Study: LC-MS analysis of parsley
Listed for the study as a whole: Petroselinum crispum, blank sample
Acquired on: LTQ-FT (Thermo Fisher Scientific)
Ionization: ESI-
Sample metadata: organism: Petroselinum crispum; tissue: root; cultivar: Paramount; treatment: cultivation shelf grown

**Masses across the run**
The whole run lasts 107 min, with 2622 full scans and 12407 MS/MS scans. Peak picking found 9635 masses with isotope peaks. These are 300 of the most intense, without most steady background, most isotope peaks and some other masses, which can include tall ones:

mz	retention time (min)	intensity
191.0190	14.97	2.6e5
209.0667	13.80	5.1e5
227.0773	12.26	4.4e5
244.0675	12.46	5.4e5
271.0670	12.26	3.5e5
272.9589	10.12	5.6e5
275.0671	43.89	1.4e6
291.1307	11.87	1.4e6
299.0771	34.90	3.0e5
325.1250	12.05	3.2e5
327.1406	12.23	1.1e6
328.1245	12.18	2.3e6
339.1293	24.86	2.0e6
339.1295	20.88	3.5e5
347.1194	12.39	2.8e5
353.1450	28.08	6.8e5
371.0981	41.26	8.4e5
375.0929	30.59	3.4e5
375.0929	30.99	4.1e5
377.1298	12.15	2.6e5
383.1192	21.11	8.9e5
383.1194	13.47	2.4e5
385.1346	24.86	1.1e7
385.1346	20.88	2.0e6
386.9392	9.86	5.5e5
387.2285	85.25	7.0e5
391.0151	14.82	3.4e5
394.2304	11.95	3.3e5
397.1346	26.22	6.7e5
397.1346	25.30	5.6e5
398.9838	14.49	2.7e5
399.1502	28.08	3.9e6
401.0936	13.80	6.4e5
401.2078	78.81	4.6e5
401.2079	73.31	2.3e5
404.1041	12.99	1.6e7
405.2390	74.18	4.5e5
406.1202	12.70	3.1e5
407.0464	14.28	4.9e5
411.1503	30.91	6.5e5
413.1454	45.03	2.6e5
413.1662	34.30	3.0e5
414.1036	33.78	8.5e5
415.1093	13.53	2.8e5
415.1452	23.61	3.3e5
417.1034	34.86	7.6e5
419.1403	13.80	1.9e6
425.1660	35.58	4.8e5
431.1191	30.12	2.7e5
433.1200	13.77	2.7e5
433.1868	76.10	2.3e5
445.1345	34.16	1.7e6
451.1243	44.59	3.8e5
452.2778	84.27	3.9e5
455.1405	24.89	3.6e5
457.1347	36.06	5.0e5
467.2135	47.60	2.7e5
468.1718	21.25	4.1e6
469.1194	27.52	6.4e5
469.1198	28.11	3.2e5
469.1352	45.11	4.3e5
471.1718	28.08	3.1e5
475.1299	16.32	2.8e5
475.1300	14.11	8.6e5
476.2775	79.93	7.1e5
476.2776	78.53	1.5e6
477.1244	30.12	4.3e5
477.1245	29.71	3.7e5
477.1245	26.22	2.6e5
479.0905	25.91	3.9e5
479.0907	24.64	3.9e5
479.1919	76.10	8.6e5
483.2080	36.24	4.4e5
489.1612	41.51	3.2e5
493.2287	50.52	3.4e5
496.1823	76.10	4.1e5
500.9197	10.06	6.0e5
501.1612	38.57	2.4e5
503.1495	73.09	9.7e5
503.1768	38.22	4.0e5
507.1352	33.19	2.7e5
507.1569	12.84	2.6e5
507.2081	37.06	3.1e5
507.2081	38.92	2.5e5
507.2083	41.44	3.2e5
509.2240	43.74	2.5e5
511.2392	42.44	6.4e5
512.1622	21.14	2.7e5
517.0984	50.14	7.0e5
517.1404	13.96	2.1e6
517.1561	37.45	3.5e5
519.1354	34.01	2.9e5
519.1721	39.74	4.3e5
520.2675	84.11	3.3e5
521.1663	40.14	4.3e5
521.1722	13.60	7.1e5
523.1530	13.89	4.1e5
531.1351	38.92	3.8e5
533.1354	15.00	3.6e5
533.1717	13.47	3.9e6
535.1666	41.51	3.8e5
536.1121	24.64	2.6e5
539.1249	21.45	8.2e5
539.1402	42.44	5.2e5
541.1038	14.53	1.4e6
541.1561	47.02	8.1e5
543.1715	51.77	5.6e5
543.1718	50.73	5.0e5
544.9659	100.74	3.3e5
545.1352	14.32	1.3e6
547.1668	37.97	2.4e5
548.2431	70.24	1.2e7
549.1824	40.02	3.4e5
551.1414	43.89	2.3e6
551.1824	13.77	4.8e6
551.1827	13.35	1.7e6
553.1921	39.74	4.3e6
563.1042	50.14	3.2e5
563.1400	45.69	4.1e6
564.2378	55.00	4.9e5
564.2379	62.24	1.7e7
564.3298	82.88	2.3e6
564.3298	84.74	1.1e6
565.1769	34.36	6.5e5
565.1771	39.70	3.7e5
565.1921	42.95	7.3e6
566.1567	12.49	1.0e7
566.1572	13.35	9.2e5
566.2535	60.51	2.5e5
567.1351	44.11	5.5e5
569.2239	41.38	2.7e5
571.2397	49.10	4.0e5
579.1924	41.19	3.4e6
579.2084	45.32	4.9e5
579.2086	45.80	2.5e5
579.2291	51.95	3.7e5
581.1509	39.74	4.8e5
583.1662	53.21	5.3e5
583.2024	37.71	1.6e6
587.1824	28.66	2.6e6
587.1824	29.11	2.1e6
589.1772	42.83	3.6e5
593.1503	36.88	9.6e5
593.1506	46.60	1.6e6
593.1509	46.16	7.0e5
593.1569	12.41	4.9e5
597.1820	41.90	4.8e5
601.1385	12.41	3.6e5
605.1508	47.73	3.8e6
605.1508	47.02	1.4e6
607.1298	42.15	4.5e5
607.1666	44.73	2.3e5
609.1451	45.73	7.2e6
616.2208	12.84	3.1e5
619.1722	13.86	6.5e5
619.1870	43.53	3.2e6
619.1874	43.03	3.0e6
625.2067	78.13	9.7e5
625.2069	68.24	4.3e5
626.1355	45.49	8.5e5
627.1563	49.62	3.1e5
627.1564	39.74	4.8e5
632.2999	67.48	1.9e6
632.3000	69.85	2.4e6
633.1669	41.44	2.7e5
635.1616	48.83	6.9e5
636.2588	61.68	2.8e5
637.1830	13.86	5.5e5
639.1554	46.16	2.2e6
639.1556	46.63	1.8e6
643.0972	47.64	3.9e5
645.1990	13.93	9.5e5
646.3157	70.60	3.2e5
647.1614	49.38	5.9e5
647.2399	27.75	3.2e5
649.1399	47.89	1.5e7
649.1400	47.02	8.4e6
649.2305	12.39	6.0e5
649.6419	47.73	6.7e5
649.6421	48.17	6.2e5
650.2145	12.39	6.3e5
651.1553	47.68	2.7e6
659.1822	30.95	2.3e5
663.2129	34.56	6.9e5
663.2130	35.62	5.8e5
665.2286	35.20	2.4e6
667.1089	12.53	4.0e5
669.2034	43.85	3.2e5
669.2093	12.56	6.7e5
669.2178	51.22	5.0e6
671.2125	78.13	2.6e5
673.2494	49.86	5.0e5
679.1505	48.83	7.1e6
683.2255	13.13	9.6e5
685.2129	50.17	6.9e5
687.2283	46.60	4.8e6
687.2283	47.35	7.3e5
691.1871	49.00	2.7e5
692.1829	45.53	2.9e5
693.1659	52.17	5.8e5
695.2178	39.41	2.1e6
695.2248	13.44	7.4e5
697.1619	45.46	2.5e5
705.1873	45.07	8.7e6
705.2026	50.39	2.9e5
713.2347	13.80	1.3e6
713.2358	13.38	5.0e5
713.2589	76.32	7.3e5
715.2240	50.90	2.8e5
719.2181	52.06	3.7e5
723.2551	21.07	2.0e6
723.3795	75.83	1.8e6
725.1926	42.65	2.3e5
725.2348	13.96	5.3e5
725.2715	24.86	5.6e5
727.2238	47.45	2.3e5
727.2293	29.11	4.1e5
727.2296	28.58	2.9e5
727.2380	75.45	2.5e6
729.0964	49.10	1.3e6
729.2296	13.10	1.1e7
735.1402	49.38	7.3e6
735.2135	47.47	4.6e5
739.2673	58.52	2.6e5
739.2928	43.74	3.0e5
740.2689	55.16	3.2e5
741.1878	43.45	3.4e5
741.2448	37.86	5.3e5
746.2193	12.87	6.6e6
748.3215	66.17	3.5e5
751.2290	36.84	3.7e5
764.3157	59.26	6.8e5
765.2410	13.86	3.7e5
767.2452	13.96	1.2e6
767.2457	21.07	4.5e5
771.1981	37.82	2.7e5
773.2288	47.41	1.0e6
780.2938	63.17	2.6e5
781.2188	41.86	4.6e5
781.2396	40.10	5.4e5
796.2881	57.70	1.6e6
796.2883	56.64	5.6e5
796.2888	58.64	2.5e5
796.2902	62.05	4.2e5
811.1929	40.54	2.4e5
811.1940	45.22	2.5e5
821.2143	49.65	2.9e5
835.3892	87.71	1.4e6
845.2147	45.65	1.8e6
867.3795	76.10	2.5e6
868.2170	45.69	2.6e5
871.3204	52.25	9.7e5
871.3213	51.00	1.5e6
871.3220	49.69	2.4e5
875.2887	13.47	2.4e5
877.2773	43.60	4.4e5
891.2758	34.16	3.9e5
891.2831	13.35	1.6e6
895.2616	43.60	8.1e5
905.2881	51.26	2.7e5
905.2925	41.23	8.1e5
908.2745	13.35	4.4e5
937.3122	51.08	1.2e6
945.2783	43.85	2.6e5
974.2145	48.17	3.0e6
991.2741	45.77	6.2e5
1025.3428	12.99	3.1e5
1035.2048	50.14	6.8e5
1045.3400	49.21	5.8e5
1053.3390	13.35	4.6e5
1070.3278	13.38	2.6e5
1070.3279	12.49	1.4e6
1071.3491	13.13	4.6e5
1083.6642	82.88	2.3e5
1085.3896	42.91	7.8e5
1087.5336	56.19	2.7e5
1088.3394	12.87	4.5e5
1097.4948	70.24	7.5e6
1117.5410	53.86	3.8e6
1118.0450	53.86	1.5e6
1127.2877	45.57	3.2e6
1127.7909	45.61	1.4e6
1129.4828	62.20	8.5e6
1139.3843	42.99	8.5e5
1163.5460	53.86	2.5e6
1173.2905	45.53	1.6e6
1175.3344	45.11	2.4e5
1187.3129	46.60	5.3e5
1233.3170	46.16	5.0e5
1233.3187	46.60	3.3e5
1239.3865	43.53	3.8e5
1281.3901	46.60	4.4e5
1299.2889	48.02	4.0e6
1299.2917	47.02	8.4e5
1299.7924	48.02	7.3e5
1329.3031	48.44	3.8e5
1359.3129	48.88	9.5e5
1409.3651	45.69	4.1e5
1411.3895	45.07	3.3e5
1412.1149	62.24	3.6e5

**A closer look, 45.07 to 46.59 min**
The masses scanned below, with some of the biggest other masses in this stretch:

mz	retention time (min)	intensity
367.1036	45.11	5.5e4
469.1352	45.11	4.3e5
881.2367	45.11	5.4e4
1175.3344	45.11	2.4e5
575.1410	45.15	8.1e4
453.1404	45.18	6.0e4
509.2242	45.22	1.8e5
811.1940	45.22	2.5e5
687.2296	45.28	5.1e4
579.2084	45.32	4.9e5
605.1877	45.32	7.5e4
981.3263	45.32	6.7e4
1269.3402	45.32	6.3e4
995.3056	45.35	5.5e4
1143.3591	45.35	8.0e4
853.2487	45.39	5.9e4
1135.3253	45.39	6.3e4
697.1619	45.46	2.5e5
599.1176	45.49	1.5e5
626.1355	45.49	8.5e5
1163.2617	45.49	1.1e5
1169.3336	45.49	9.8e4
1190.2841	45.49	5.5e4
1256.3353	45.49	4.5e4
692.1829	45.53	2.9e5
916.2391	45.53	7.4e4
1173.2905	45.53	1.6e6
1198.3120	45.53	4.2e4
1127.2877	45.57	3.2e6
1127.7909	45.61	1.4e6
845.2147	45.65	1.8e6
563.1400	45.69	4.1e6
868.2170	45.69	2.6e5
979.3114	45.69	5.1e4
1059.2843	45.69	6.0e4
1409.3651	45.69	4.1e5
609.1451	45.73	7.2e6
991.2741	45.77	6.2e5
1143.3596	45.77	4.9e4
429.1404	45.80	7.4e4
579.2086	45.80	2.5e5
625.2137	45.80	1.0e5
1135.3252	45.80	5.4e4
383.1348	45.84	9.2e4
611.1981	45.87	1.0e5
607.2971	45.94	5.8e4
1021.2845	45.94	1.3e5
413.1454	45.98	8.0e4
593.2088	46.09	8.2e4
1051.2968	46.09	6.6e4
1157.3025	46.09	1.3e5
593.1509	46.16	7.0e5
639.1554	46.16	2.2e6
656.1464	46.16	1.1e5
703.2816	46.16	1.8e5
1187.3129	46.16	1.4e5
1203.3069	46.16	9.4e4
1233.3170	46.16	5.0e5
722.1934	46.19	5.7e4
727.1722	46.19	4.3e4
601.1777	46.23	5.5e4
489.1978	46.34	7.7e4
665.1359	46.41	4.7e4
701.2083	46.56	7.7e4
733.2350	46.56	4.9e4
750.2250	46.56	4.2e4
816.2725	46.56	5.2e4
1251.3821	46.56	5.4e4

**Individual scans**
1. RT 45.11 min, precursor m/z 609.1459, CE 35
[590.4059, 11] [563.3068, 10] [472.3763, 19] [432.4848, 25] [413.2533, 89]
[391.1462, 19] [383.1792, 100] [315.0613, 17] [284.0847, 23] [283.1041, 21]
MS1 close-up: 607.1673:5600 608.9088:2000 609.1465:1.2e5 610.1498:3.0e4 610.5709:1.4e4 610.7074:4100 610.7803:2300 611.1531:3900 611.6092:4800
Ion formula probably C27H29O16-. Some main peaks are unassigned, so the spectrum may be mixed.

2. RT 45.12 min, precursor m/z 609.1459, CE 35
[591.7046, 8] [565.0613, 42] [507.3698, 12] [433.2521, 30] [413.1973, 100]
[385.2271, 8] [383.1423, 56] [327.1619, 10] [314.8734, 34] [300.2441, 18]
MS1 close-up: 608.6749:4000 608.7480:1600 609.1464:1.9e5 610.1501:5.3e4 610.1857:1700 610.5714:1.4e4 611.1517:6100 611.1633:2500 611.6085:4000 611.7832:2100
Composition C27H29O16-; not identified further. Some main peaks are unassigned, so the spectrum may be mixed.

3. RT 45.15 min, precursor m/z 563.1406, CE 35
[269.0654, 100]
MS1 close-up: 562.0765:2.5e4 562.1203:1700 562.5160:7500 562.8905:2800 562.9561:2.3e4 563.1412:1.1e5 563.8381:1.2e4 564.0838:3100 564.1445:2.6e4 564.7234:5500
Composition C26H27O14-; not identified further. This scan alone may not settle the call.

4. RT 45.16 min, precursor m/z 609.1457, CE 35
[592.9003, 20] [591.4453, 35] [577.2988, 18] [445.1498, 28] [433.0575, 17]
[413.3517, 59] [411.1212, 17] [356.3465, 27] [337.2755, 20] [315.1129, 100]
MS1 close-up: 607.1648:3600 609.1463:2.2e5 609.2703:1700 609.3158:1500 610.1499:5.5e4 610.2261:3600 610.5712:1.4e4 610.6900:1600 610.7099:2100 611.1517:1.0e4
Ion formula probably C27H29O16-. This scan alone may not settle the call. Some main peaks are unassigned, so the spectrum may be mixed.

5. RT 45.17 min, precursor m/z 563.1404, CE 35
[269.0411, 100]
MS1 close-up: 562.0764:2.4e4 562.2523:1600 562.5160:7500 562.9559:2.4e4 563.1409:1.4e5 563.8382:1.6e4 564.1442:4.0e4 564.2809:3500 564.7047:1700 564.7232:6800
Composition C26H27O14-; not identified further.

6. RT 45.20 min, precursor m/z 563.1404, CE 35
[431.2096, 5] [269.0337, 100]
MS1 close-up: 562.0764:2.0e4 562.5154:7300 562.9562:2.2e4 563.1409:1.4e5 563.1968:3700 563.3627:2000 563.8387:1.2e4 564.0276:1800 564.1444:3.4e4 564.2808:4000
Composition C26H27O14-; not identified further. This scan alone may not settle the call. Some main peaks are unassigned, so the spectrum may be mixed.

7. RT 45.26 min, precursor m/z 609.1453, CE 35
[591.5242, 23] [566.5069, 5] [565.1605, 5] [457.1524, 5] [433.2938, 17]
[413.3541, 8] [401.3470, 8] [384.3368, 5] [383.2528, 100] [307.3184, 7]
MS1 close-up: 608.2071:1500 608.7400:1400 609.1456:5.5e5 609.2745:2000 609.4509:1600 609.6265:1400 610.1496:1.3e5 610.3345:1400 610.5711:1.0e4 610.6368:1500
Ion formula probably C27H29O16-. Some main peaks are unassigned, so the spectrum may be mixed.

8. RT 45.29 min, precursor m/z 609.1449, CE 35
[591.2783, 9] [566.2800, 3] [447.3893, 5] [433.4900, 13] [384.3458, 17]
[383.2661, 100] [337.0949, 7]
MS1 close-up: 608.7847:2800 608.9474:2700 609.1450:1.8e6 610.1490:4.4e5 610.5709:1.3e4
Ion formula probably C27H29O16-. This scan alone may not settle the call. Some main peaks are unassigned, so the spectrum may be mixed.

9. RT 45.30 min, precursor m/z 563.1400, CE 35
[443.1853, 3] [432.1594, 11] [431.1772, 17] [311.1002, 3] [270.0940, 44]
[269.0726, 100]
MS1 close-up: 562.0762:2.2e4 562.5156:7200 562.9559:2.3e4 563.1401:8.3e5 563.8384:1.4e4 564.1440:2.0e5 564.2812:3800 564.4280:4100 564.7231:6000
Composition C26H27O14-; not identified further. This scan alone may not settle the call. Some main peaks are unassigned, so the spectrum may be mixed.

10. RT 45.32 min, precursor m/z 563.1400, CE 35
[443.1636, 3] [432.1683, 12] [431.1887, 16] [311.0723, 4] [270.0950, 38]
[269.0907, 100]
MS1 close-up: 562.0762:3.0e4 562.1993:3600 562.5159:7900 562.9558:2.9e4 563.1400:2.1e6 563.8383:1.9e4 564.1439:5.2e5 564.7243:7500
Composition C26H27O14-; not identified further. This scan alone may not settle the call. Some main peaks are unassigned, so the spectrum may be mixed.

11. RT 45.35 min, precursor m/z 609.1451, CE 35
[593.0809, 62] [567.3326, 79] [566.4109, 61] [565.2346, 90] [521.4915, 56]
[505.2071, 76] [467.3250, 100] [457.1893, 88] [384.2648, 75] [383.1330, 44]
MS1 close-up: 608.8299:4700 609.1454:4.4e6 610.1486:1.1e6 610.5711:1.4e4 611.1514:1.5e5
Ion formula probably C27H29O16-. Some main peaks are unassigned, so the spectrum may be mixed.

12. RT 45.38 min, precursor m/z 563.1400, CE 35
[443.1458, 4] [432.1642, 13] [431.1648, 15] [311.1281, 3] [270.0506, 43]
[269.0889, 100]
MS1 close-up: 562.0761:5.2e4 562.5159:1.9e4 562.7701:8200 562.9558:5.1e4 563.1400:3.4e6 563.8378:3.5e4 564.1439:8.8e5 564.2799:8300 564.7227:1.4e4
Composition C26H27O14-; not identified further. This scan alone may not settle the call. Estimated probability 0.97.
Annotated peaks:
m/z 269.0889 C9H17O9-

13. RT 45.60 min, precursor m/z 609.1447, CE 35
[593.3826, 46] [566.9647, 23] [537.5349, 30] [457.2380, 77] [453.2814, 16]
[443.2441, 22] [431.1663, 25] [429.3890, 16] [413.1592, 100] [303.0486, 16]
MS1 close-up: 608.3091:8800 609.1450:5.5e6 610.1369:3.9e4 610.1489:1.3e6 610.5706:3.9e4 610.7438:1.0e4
Ion formula probably C27H29O16-. Some main peaks are unassigned, so the spectrum may be mixed.

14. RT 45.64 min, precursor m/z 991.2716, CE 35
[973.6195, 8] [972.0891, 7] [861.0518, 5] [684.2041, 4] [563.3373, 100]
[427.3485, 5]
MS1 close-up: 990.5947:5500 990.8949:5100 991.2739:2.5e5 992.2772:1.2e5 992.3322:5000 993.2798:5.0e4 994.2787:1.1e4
Ion formula probably C45H51O25-. This scan alone may not settle the call.

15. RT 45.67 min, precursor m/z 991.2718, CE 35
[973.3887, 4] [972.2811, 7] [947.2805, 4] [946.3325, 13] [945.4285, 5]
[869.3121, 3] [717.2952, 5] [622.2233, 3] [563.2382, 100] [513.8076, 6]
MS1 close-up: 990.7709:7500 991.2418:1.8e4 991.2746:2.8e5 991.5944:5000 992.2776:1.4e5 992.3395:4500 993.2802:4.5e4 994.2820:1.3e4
Ion formula probably C45H51O25-. This scan alone may not settle the call.

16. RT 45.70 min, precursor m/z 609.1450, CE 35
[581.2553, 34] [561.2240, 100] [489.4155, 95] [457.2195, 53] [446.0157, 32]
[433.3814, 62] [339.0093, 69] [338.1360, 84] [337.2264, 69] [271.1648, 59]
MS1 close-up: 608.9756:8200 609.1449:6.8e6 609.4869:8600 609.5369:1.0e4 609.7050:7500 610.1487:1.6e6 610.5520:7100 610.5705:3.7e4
Ion formula probably C27H29O16-. This scan alone may not settle the call. Some main peaks are unassigned, so the spectrum may be mixed.

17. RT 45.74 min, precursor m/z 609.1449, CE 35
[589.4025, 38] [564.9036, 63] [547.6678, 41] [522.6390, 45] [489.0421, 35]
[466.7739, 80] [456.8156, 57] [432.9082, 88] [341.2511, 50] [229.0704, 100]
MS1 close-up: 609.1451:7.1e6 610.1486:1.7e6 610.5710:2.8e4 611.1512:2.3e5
Ion formula probably C27H29O16-. This scan alone may not settle the call. Some main peaks are unassigned, so the spectrum may be mixed.

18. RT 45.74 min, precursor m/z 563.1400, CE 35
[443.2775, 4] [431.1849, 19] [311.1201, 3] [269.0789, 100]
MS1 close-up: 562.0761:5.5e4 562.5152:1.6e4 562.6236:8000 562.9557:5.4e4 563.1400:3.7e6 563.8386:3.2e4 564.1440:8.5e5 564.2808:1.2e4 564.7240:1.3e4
Composition C26H27O14-; not identified further. This scan alone may not settle the call. Some main peaks are unassigned, so the spectrum may be mixed.

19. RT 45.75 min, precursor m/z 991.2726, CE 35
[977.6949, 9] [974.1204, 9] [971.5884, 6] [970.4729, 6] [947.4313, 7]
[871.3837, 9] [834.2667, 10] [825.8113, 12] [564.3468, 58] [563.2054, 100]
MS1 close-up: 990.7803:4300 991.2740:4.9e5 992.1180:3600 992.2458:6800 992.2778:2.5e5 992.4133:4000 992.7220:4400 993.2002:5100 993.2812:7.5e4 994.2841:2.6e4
Ion C45H51O25-, likely [M+CH3COO]- of C43H48O23; structure open. Estimated probability 0.74.
Chance of each structure:
0.11 COc1cc(C=CC(=O)OCC2OC(OC3C(Oc4c(-c5ccc(O)cc5)oc5cc(OC6OC(C)C(O)C(O)C6O)cc(O)c5c4=O)OC(CO)C(O)C3O)C(O)C(O)C2O)ccc1O as [M+CH3COO]- (in silico)
0.05 COc1cc(C=CC(=O)OCC2OC(OC3C(Oc4c(-c5ccc(O)cc5)oc5cc(O)cc(O)c5c4=O)OC(COC4OC(C)C(O)C(O)C4O)C(O)C3O)C(O)C(O)C2O)ccc1O as [M+CH3COO]-
0.04 COc1cc(C=CC(=O)OC2C(C)OC(OC3C(Oc4c(-c5ccc(O)c(O)c5)oc5cc(O)cc(O)c5c4=O)OC(COC4OC(C)C(O)C(O)C4O)C(O)C3O)C(O)C2O)ccc1O as [M+CH3COO]-
0.04 COc1cc(-c2oc3cc(OC4OC(C)C(O)C(O)C4O)cc(O)c3c(=O)c2OC2OC(CO)C(O)C(O)C2OC2OC(COC(=O)C=Cc3cc(OC)c(O)c(OC)c3)C(O)C(O)C2O)ccc1O as [M-H]-
0.03 COc1cc(C=CC(=O)OCC2OC(OC3C(Oc4cc(O)c5c(=O)c(OC6OC(CO)C(O)C(O)C6O)c(-c6ccc(O)cc6)oc5c4)OC(C)C(O)C3O)C(O)C(O)C2O)ccc1O as [M+CH3COO]-
0.73 other
Annotated peaks:
m/z 563.2054 C35H31O7-

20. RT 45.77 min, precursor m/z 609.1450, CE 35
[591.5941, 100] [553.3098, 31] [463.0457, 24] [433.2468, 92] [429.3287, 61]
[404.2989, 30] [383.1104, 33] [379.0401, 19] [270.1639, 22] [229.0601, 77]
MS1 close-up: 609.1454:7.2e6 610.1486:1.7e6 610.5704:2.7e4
Ion formula probably C27H29O16-. This scan alone may not settle the call. Some main peaks are unassigned, so the spectrum may be mixed.

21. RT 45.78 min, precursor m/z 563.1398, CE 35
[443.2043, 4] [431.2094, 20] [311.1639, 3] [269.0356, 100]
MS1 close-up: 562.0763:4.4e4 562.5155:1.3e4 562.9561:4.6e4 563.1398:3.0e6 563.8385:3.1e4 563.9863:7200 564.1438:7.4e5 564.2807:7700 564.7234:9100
Composition C26H27O14-; not identified further. This scan alone may not settle the call. Some main peaks are unassigned, so the spectrum may be mixed.

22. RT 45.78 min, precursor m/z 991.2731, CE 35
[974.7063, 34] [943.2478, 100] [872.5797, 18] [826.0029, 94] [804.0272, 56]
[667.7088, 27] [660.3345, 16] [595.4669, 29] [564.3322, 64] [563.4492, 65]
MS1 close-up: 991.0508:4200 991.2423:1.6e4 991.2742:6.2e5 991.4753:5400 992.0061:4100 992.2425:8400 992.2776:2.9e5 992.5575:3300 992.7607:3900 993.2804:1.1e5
Ion formula probably C45H51O25-. This scan alone may not settle the call. Some main peaks are unassigned, so the spectrum may be mixed.

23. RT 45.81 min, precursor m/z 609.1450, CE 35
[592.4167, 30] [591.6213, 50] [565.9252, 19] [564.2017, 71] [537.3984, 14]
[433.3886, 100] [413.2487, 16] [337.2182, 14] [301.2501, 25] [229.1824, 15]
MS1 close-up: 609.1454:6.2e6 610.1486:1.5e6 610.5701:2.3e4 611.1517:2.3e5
Ion formula probably C27H29O16-. Some main peaks are unassigned, so the spectrum may be mixed.

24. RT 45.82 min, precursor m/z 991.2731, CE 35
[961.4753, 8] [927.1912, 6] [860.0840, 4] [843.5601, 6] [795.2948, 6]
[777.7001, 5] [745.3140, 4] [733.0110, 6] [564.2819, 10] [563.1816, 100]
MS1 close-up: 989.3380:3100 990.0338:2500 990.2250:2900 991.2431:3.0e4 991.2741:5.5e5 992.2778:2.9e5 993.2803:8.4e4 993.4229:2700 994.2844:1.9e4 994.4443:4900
Ion formula probably C45H51O25-. This scan alone may not settle the call. Estimated probability 0.73.
Chance of each structure for C43H48O23 [M+CH3COO]-:
0.07 COc1cc(C=CC(=O)OCC2OC(OC3C(Oc4c(-c5ccc(O)cc5)oc5cc(OC6OC(C)C(O)C(O)C6O)cc(O)c5c4=O)OC(CO)C(O)C3O)C(O)C(O)C2O)ccc1O (in silico)
0.03 COc1cc(C=CC(=O)OCC2OC(OC3C(Oc4c(-c5ccc(O)cc5)oc5cc(O)cc(O)c5c4=O)OC(COC4OC(C)C(O)C(O)C4O)C(O)C3O)C(O)C(O)C2O)ccc1O
0.90 other
Annotated peaks:
m/z 563.1816 C20H35O18-

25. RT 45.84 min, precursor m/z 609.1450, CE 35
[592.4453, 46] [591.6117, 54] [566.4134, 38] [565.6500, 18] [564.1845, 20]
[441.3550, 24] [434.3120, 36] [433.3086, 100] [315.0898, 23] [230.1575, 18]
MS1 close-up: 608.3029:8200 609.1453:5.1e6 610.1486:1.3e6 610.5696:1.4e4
Ion formula probably C27H29O16-. Some main peaks are unassigned, so the spectrum may be mixed.

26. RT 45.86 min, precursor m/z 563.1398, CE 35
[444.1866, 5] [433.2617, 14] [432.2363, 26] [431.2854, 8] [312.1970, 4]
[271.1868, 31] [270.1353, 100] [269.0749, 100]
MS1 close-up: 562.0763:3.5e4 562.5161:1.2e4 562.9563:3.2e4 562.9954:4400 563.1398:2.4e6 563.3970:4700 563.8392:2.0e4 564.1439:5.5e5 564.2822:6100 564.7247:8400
Composition C26H27O14-; not identified further. This scan alone may not settle the call. Some main peaks are unassigned, so the spectrum may be mixed.

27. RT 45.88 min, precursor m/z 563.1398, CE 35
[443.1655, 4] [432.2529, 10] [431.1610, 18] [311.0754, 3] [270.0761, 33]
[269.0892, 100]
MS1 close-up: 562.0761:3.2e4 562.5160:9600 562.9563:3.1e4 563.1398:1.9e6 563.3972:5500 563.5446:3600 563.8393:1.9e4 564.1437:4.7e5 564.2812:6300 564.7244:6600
Composition C26H27O14-; not identified further. This scan alone may not settle the call.

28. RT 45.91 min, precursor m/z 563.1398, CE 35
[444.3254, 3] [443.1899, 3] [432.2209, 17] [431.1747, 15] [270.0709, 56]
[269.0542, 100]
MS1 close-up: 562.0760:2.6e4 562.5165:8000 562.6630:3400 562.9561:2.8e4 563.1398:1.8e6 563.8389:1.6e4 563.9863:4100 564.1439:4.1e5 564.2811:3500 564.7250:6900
Composition C26H27O14-; not identified further. This scan alone may not settle the call. Some main peaks are unassigned, so the spectrum may be mixed.

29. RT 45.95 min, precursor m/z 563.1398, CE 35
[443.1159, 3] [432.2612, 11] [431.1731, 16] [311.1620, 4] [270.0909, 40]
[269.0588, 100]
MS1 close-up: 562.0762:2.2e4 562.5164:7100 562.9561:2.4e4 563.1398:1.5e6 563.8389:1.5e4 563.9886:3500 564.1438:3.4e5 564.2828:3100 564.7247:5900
Composition C26H27O14-; not identified further. This scan alone may not settle the call.

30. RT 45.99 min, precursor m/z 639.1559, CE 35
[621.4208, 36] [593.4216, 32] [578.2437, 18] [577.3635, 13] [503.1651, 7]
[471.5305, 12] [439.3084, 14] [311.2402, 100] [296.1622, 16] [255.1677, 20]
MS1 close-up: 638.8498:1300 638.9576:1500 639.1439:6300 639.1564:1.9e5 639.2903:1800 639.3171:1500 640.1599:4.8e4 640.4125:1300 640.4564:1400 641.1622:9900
Composition C28H31O17-; not identified further. Another ion of the same compound would help confirm this. Some main peaks are unassigned, so the spectrum may be mixed.

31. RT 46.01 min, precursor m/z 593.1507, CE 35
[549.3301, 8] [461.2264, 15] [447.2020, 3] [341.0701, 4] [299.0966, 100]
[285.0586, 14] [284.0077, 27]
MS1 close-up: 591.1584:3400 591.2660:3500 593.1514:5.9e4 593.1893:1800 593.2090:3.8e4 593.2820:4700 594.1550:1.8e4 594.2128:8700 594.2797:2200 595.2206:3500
Comes out with scan 30, and the two masses fit one molecule, C27H30O15, as [M+HCOO]- there and [M-H]- here. The ion is then C27H29O15-.

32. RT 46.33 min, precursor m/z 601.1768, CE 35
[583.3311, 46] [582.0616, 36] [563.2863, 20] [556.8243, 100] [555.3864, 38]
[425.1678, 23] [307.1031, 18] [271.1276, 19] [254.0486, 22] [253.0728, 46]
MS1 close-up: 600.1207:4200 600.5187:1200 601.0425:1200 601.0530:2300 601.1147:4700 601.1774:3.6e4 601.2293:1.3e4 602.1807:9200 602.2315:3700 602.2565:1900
Ion formula probably C26H33O16-. Some main peaks are unassigned, so the spectrum may be mixed.

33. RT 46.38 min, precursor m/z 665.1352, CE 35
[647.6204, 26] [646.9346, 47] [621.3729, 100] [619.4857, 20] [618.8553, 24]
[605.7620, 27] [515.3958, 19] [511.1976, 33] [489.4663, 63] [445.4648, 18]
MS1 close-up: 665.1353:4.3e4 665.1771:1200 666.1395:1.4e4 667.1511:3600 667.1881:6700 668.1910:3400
Ion formula probably C29H29O18-. Some main peaks are unassigned, so the spectrum may be mixed.

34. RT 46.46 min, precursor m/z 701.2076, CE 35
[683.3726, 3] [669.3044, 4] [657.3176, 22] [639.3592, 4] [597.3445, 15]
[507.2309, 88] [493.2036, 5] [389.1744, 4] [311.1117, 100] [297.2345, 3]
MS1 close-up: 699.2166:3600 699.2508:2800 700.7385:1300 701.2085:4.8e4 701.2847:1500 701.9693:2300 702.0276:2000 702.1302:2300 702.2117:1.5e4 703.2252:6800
Ranked ion formulas (unconfirmed): C26H43N2O16P2- 0.11.

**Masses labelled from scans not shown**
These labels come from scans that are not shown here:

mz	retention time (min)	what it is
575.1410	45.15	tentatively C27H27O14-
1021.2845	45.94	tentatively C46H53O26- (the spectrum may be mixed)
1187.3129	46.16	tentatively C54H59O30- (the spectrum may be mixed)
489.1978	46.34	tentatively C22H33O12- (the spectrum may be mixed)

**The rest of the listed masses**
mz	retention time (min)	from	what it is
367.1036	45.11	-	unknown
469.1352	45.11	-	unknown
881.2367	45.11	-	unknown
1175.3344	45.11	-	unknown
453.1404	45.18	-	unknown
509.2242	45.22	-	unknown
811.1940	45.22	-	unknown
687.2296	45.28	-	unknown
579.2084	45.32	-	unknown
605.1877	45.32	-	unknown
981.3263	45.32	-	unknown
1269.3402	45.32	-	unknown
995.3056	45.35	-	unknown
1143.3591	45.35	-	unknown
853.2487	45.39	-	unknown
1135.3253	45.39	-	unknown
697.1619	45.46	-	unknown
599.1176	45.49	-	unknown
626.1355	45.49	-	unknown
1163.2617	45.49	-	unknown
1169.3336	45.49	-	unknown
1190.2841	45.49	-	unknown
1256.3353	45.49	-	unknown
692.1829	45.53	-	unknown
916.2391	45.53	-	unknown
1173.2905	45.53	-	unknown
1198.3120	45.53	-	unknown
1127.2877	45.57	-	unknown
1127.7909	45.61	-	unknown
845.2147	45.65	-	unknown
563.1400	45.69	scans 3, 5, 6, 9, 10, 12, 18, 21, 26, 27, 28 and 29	probably C26H27O14-
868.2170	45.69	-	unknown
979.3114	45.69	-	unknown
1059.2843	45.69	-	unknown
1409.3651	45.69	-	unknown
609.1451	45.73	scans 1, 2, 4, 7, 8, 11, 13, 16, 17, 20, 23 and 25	tentatively C27H29O16- (the spectrum may be mixed)
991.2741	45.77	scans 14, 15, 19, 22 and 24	probably C43H48O23 [M+CH3COO]-
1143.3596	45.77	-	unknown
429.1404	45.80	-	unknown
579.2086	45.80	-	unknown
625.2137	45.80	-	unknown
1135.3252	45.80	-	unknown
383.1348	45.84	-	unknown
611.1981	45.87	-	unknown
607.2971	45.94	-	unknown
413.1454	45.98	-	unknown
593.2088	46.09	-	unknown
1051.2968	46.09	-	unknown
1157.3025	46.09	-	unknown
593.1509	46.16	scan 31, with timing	probably [M-H]- of the molecule that gives 639.1554 (C27H30O15)
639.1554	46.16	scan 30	probably C28H31O17- (the spectrum may be mixed), which with 593.1509 and 656.1464 fits [M+HCOO]- of C27H30O15
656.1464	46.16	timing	probably [M+NO3]- of the molecule that gives 639.1554 (C27H30O15)
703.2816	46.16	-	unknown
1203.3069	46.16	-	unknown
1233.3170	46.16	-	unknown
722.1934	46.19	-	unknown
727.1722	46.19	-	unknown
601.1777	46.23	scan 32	tentatively C26H33O16- (the spectrum may be mixed)
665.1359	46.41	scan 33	tentatively C29H29O18- (the spectrum may be mixed)
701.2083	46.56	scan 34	unknown
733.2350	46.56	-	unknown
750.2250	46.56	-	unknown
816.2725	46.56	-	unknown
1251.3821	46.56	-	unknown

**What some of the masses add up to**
- At 46.16 min, 3 masses probably come from one molecule, C27H30O15: 639.1554 [M+HCOO]-, 593.1509 [M-H]- and 656.1464 [M+NO3]-.